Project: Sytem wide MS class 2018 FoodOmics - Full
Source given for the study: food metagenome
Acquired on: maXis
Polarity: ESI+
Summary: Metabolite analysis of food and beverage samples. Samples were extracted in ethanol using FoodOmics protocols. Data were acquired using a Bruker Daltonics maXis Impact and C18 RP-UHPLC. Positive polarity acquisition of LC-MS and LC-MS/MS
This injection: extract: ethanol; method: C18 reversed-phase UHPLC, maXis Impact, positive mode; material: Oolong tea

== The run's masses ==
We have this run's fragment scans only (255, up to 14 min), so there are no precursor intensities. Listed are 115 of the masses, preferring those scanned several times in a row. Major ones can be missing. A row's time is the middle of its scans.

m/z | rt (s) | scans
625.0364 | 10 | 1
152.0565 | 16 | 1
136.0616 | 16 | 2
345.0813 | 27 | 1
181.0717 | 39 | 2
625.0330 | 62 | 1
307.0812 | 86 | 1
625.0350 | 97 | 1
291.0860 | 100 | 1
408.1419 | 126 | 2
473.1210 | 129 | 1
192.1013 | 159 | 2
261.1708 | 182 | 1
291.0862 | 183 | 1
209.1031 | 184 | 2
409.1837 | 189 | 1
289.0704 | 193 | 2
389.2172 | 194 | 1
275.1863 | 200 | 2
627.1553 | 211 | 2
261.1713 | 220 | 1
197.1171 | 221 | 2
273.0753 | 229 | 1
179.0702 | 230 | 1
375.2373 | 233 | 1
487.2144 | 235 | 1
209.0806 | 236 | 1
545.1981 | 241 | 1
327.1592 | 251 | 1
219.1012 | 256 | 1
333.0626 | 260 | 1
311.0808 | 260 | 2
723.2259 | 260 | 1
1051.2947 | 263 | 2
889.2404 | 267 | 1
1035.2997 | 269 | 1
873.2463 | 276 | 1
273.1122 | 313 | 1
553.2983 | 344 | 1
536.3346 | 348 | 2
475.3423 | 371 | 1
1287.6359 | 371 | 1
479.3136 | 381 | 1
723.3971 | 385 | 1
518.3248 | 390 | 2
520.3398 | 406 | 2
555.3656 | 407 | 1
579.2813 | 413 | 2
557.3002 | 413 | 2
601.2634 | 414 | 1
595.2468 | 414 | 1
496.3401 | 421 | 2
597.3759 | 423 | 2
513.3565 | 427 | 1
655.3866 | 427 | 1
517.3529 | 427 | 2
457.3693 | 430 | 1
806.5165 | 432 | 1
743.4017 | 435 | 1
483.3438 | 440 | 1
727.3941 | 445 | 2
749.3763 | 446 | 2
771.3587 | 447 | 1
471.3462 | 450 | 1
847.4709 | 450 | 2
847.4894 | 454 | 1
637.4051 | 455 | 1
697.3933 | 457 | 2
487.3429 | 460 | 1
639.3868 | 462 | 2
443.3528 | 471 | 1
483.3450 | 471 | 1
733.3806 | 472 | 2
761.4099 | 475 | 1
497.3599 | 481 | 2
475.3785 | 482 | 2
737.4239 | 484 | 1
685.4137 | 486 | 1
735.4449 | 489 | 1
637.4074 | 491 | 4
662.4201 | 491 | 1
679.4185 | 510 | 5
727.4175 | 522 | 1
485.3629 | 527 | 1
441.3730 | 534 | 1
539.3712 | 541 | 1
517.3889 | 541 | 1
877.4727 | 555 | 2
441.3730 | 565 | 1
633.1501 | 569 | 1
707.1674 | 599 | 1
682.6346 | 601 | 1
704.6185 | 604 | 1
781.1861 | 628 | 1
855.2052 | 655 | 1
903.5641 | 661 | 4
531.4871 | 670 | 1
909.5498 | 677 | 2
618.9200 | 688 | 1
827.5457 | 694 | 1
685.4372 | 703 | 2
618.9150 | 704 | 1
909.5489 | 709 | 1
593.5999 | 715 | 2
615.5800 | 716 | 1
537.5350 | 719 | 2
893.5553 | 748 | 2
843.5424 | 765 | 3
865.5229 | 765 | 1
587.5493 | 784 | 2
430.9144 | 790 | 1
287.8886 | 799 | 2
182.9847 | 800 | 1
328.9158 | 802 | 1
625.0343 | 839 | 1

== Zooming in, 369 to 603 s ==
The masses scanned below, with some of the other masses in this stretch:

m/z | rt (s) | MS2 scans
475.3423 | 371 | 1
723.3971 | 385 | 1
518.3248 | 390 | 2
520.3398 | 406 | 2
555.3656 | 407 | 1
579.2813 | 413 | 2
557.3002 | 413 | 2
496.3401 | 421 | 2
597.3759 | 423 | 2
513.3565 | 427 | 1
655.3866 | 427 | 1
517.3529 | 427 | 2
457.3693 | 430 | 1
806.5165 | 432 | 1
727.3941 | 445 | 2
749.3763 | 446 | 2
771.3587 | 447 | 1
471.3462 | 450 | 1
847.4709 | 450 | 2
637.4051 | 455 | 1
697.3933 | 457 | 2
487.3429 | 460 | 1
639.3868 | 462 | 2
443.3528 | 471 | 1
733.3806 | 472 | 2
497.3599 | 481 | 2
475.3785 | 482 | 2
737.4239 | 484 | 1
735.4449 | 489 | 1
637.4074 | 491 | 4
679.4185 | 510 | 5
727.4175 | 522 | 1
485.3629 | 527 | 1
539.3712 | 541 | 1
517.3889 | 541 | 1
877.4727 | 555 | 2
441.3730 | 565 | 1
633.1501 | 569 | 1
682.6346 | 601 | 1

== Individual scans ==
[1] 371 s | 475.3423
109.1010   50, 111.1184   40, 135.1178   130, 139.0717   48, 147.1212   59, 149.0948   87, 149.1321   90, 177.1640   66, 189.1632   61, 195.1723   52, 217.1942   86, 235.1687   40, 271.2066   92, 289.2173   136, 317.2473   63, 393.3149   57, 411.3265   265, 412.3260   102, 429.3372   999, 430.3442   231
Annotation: Ion formula C29H47O5+; adduct and structure open.
Peak formulas, by exact mass: 430.3442 C28H46O3+•; 429.3372 C28H45O3+ (loss of CH2O2); 411.3265 C28H43O2+ (loss of CH2O2 + H2O); 393.3149 C28H41O+; 317.2473 C21H33O2+; 235.1687 C15H23O2+; 217.1942 C16H25+; 189.1632 C14H21+; 177.1640 C13H21+; 149.1321 C11H17+; 109.1010 C8H13+

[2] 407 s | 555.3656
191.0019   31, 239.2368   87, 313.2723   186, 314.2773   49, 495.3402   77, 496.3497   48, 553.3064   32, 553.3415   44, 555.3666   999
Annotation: Ion formula probably C32H52NaO6+.
Peak formulas, by exact mass: 555.3666 precursor; 496.3497 C30H49NaO4+•; 313.2723 C19H37O3+; 239.2368 C16H31O+

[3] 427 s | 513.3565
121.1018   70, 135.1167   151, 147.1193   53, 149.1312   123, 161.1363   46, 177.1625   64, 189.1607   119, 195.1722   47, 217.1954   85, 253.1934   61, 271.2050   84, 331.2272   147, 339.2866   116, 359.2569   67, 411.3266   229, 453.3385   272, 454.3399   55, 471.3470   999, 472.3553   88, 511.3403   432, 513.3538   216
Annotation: Ion formula probably C32H49O5+.
Ranked candidates for C32H48O5 [M+H]+: 10% CC(=O)OC1=CCC2(C)C(CCC3(C)C2C(=O)CC2C4CC(C)(C(=O)O)CCC4(C)CCC23C)C1(C)C; 4% CC(=O)C1(O)CCC2(C)C(CCC3(C)C2C(=O)C=C2C4CC(C)(C(=O)O)CCC4(C)CCC23C)C1(C)C; 86% other
Peak formulas, by exact mass: 513.3538 precursor; 471.3470 C30H47O4+ (loss of C2H2O); 411.3266 C28H43O2+; 359.2569 C23H35O3+; 331.2272 C21H31O3+; 271.2050 C19H27O+; 217.1954 C16H25+; 135.1167 C10H15+; 121.1018 C9H13+

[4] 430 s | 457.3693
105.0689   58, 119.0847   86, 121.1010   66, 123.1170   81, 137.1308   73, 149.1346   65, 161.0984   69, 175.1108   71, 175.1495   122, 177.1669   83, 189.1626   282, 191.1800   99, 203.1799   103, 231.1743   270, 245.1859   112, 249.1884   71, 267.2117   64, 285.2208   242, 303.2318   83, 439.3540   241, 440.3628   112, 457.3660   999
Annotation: Likely formula C30H48O3 ([M+H]+, ion C30H49O3+).
Peak formulas, by exact mass: 457.3660 precursor; 440.3628 C30H48O2+•; 303.2318 C20H31O2+; 285.2208 C20H29O+; 231.1743 C16H23O+; 203.1799 C15H23+; 191.1800 C14H23+; 189.1626 C14H21+; 175.1108 C12H15O+; 123.1170 C9H15+; 121.1010 C9H13+; 119.0847 C9H11+; 105.0689 C8H9+

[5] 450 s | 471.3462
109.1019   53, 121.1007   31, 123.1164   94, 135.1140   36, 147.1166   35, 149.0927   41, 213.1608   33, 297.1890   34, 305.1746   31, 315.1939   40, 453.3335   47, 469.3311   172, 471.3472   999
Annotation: Ion formula C30H47O4+; adduct and structure open.

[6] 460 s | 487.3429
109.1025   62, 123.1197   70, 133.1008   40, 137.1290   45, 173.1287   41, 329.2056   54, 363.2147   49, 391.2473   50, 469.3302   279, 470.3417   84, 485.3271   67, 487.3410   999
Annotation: Ion formula probably C30H47O5+.

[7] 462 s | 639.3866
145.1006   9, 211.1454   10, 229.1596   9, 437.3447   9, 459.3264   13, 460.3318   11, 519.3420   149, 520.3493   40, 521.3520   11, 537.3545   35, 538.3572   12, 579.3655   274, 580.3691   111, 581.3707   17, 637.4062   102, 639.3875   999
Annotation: Likely formula C36H56O8 ([M+Na]+, ion C36H56NaO8+).
Peak formulas, by exact mass: 639.3875 precursor; 579.3655 C34H52NaO6+ (loss of C2H4O2); 520.3493 C32H49NaO4+•; 519.3420 C32H48NaO4+

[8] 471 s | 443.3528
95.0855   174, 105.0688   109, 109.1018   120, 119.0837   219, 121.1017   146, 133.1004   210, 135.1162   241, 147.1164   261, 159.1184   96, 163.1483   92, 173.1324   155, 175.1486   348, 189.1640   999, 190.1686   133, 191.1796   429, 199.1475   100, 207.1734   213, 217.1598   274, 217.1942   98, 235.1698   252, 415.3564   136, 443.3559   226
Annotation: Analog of 3-Hydroxy-11-ursen-28,13-olide (CC1CCC23CCC4(C)C5(C)CCC6C(C)(C)C(O)CCC6(C)C5C=CC4(OC2=O)C3C1C); mass difference -12.0000, -C. Ion C29H47O3+, neutral C29H46O3. The formula is firmer than the structure.
Peak formulas, by exact mass: 443.3559 precursor; 235.1698 C15H23O2+; 217.1942 C16H25+; 207.1734 C14H23O+; 191.1796 C14H23+; 189.1640 C14H21+; 175.1486 C13H19+; 173.1324 C13H17+; 163.1483 C12H19+; 147.1164 C11H15+; 135.1162 C10H15+; 133.1004 C10H13+; 121.1017 C9H13+; 109.1018 C8H13+; 105.0688 C8H9+; 95.0855 C7H11+

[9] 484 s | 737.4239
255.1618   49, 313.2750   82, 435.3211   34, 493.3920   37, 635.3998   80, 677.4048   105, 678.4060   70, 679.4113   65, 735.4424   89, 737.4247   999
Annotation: Ion formula probably C41H62NaO10+.

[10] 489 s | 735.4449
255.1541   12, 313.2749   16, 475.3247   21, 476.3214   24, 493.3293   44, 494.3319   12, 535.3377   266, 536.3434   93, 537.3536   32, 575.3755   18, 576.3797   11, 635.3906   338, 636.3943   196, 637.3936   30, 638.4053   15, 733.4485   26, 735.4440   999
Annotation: Likely formula C42H64O9 ([M+Na]+, ion C42H64NaO9+).
Ranked candidates for C42H64O9 [M+Na]+: 21% C=CCCC(=O)OCC1(C)C(O)CCC2(C)C1CCC1(C)C2CC=C2C3CC(C)(C)C(OC(C)=O)C(O)C3(COC(=O)CCC=C)C(O)CC21C; 10% CC=C(C)C(=O)OC1C(OC(=O)C(C)=CC)C2(CO)C(CC1(C)C)C1=CCC3C4(C)CCC(O)C(C)(C)C4CCC3(C)C1(C)C(O)C2OC(C)=O; 69% other
Peak formulas, by exact mass: 735.4440 precursor; 537.3536 C32H50NaO5+; 535.3377 C32H48NaO5+

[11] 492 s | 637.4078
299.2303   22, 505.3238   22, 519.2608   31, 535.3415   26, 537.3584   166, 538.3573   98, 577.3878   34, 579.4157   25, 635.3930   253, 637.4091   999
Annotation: Likely formula C37H58O7 ([M+Na]+, ion C37H58NaO7+).

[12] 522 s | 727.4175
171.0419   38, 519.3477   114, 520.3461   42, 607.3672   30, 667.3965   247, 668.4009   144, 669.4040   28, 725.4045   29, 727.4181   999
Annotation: Likely formula C43H60O8 ([M+Na]+, ion C43H60NaO8+).
Ranked candidates for C43H60O8 [M+Na]+: 44% CC(=O)OC1CC(C2CCC34CC23CCC2C3(C)CCC(OC(=O)C=Cc5ccccc5)C(C)(C)C3CC(OC(C)=O)C24C)COC1C(C)(C)O; 4% CC(=O)OC1OC(C(OC(C)=O)C(C)(C)O)CC1C1CCC23CC12CCC1C2(C)CCC(OC(=O)C=Cc4ccccc4)C(C)(C)C2CCC13C (in silico); 52% other
Peak formulas, by exact mass: 727.4181 precursor; 668.4009 C41H57NaO6+•; 667.3965 C41H56NaO6+ (loss of C2H4O2); 519.3477 C34H47O4+; 171.0419 C9H8NaO2+

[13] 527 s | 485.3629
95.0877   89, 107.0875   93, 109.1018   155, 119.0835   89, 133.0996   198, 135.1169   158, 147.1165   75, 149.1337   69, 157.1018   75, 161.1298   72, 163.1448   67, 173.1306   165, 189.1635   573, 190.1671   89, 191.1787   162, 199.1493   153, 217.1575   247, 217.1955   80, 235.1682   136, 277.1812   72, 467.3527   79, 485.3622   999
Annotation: Ion formula C31H49O4+; adduct and structure open.
Peak formulas, by exact mass: 485.3622 precursor; 467.3527 C31H47O3+ (loss of H2O); 235.1682 C15H23O2+; 217.1955 C16H25+; 217.1575 C15H21O+; 191.1787 C14H23+; 189.1635 C14H21+; 157.1018 C12H13+; 147.1165 C11H15+; 135.1169 C10H15+; 109.1018 C8H13+

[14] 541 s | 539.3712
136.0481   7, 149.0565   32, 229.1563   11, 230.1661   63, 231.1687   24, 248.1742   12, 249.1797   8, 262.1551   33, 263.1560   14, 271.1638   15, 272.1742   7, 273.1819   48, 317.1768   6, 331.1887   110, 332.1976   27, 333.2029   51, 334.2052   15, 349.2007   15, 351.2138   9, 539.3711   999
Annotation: Ion formula C32H52NaO5+; adduct and structure open. Another ion of the same compound would help confirm this.
Peak formulas, by exact mass: 539.3711 precursor; 351.2138 C18H32NaO5+; 349.2007 C20H29O5+; 333.2029 C18H30NaO4+; 332.1976 C20H28O4+•; 273.1819 C16H26NaO2+; 262.1551 C16H22O3+•; 230.1661 C16H22O+•; 229.1563 C14H22NaO+; 149.0565 C7H10NaO2+

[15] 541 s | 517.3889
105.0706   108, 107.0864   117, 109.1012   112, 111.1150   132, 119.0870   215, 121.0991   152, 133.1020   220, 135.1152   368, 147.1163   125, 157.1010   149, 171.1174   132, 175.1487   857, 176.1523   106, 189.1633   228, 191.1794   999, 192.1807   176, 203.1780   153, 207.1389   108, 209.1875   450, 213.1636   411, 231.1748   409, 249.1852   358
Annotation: Ion formula C32H53O5+; adduct and structure open.
Peak formulas, by exact mass: 249.1852 C16H25O2+; 231.1748 C16H23O+; 213.1636 C16H21+; 191.1794 C14H23+; 189.1633 C14H21+; 175.1487 C13H19+; 171.1174 C13H15+; 157.1010 C12H13+; 147.1163 C11H15+; 109.1012 C8H13+; 105.0706 C8H9+

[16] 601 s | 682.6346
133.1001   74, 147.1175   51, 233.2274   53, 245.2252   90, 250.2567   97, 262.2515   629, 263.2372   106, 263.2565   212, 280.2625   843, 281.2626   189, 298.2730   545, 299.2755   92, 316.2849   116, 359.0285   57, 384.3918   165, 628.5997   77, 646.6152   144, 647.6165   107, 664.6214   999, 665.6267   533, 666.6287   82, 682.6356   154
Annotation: Likely formula C42H83NO5 ([M+H]+, ion C42H84NO5+).
Peak formulas, by exact mass: 682.6356 precursor; 664.6214 C42H82NO4+ (loss of H2O); 646.6152 C42H80NO3+ (loss of 2 H2O); 316.2849 C18H38NO3+; 298.2730 C18H36NO2+; 280.2625 C18H34NO+; 263.2372 C18H31O+; 262.2515 C18H32N+; 245.2252 C18H29+; 147.1175 C11H15+; 133.1001 C10H13+

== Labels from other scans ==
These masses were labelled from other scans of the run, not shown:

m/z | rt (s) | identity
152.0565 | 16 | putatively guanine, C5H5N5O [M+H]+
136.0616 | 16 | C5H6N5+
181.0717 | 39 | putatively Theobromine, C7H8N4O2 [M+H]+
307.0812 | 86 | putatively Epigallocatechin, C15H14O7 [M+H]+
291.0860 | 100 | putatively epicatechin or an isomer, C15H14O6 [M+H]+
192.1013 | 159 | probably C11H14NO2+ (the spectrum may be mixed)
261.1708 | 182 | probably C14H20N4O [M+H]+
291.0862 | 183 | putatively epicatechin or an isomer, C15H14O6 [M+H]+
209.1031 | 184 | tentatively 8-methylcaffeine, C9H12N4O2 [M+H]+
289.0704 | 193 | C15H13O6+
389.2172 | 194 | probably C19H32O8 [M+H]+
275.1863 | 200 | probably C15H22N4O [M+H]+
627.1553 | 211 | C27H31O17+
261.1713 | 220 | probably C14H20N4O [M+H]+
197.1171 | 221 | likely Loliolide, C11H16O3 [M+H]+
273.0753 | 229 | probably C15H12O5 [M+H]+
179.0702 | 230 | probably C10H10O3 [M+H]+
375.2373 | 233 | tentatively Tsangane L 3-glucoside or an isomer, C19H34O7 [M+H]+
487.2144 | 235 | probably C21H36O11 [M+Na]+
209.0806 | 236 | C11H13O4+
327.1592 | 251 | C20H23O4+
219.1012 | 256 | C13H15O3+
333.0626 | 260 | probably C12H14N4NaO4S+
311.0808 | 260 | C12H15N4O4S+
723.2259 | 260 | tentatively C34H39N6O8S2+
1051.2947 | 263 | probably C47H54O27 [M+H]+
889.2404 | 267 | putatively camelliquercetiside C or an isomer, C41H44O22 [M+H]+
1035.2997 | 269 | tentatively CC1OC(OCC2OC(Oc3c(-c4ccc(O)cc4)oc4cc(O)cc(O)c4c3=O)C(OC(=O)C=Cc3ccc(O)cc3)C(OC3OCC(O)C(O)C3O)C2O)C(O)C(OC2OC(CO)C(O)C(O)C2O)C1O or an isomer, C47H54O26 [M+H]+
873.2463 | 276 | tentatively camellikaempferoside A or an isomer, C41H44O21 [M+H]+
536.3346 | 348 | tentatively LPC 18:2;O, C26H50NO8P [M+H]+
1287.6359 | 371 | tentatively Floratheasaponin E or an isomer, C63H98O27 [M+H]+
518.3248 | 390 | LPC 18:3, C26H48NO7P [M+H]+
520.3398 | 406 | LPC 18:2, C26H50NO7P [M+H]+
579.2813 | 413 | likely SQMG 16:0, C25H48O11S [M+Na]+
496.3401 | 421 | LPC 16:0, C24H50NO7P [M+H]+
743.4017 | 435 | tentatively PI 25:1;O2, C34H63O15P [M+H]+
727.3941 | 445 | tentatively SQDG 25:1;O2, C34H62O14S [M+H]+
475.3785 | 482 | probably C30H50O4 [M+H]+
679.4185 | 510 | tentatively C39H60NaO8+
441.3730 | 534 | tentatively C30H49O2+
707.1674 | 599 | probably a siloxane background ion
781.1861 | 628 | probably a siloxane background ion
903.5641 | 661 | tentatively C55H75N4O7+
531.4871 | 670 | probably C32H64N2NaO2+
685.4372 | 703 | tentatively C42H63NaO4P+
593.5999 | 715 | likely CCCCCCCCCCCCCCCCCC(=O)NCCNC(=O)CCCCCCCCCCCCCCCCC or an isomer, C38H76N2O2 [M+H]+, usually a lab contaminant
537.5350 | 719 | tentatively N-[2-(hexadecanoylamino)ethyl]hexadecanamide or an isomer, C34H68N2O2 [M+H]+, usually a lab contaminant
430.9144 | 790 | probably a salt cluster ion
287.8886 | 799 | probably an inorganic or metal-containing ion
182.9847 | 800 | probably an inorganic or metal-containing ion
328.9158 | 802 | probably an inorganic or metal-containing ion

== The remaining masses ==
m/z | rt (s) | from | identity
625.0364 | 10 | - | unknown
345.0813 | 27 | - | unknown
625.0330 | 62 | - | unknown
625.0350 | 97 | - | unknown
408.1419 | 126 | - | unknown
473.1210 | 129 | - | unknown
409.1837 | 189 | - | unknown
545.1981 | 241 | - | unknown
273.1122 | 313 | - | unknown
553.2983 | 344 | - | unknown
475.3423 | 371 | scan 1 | C29H47O5+
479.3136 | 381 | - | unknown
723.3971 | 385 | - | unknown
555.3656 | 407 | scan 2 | tentatively C32H52NaO6+
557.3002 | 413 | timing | probably [M+H]+ of the molecule that gives 579.2813 (likely SQMG 16:0)
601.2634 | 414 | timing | probably [M+2Na-H]+ of the molecule that gives 579.2813 (likely SQMG 16:0)
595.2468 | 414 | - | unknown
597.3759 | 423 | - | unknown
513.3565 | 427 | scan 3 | tentatively C32H49O5+
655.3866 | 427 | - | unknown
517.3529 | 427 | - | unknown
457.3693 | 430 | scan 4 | probably C30H48O3 [M+H]+
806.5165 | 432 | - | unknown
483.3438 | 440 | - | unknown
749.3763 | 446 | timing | probably [M+Na]+ of the molecule that gives 727.3941 (tentatively SQDG 25:1;O2)
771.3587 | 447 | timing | probably [M+2Na-H]+ of the molecule that gives 727.3941 (tentatively SQDG 25:1;O2)
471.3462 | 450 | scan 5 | probably C30H47O4+
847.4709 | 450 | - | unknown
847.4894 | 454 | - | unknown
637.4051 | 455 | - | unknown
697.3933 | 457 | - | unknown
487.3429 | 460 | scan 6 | tentatively C30H47O5+
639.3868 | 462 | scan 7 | probably C36H56O8 [M+Na]+
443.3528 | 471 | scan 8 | C29H47O3+
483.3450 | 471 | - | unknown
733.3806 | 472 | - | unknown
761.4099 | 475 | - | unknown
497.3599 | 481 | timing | probably [M+Na]+ of the molecule that gives 475.3785 (C30H50O4)
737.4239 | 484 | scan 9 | tentatively C41H62NaO10+
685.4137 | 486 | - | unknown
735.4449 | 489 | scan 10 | probably C42H64O9 [M+Na]+
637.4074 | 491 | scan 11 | probably C37H58O7 [M+Na]+
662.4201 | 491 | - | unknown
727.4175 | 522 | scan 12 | probably C43H60O8 [M+Na]+
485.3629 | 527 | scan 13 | C31H49O4+
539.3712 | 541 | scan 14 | probably C32H52NaO5+
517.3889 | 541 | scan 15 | C32H53O5+
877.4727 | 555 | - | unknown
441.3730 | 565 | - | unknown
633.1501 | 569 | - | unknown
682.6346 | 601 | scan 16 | probably C42H83NO5 [M+H]+
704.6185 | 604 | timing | probably [M+Na]+ of the molecule that gives 682.6346 (C42H83NO5)
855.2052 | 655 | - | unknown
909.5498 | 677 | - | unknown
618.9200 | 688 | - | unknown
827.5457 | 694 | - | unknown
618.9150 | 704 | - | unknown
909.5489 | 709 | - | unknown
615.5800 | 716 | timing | probably [M+Na]+ of the molecule that gives 593.5999 (C38H76N2O2), usually a lab contaminant
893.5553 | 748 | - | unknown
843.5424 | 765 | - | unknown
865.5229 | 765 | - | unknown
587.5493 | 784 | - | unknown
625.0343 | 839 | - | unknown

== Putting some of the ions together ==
- At 413 s, 3 masses probably come from one molecule, likely SQMG 16:0 (C25H48O11S): 579.2813 [M+Na]+, 557.3002 [M+H]+ and 601.2634 [M+2Na-H]+.
- At 445 s, 3 masses probably come from one molecule, tentatively SQDG 25:1;O2 (C34H62O14S): 727.3941 [M+H]+, 749.3763 [M+Na]+ and 771.3587 [M+2Na-H]+.
- At 482 s, 2 masses probably come from one molecule, C30H50O4: 475.3785 [M+H]+ and 497.3599 [M+Na]+.
- At 601 s, 2 masses probably come from one molecule, C42H83NO5: 682.6346 [M+H]+ and 704.6185 [M+Na]+.
- At 715 s, 2 masses probably come from one molecule, likely CCCCCCCCCCCCCCCCCC(=O)NCCNC(=O)CCCCCCCCCCCCCCCCC or an isomer (C38H76N2O2), usually a lab contaminant: 593.5999 [M+H]+ and 615.5800 [M+Na]+.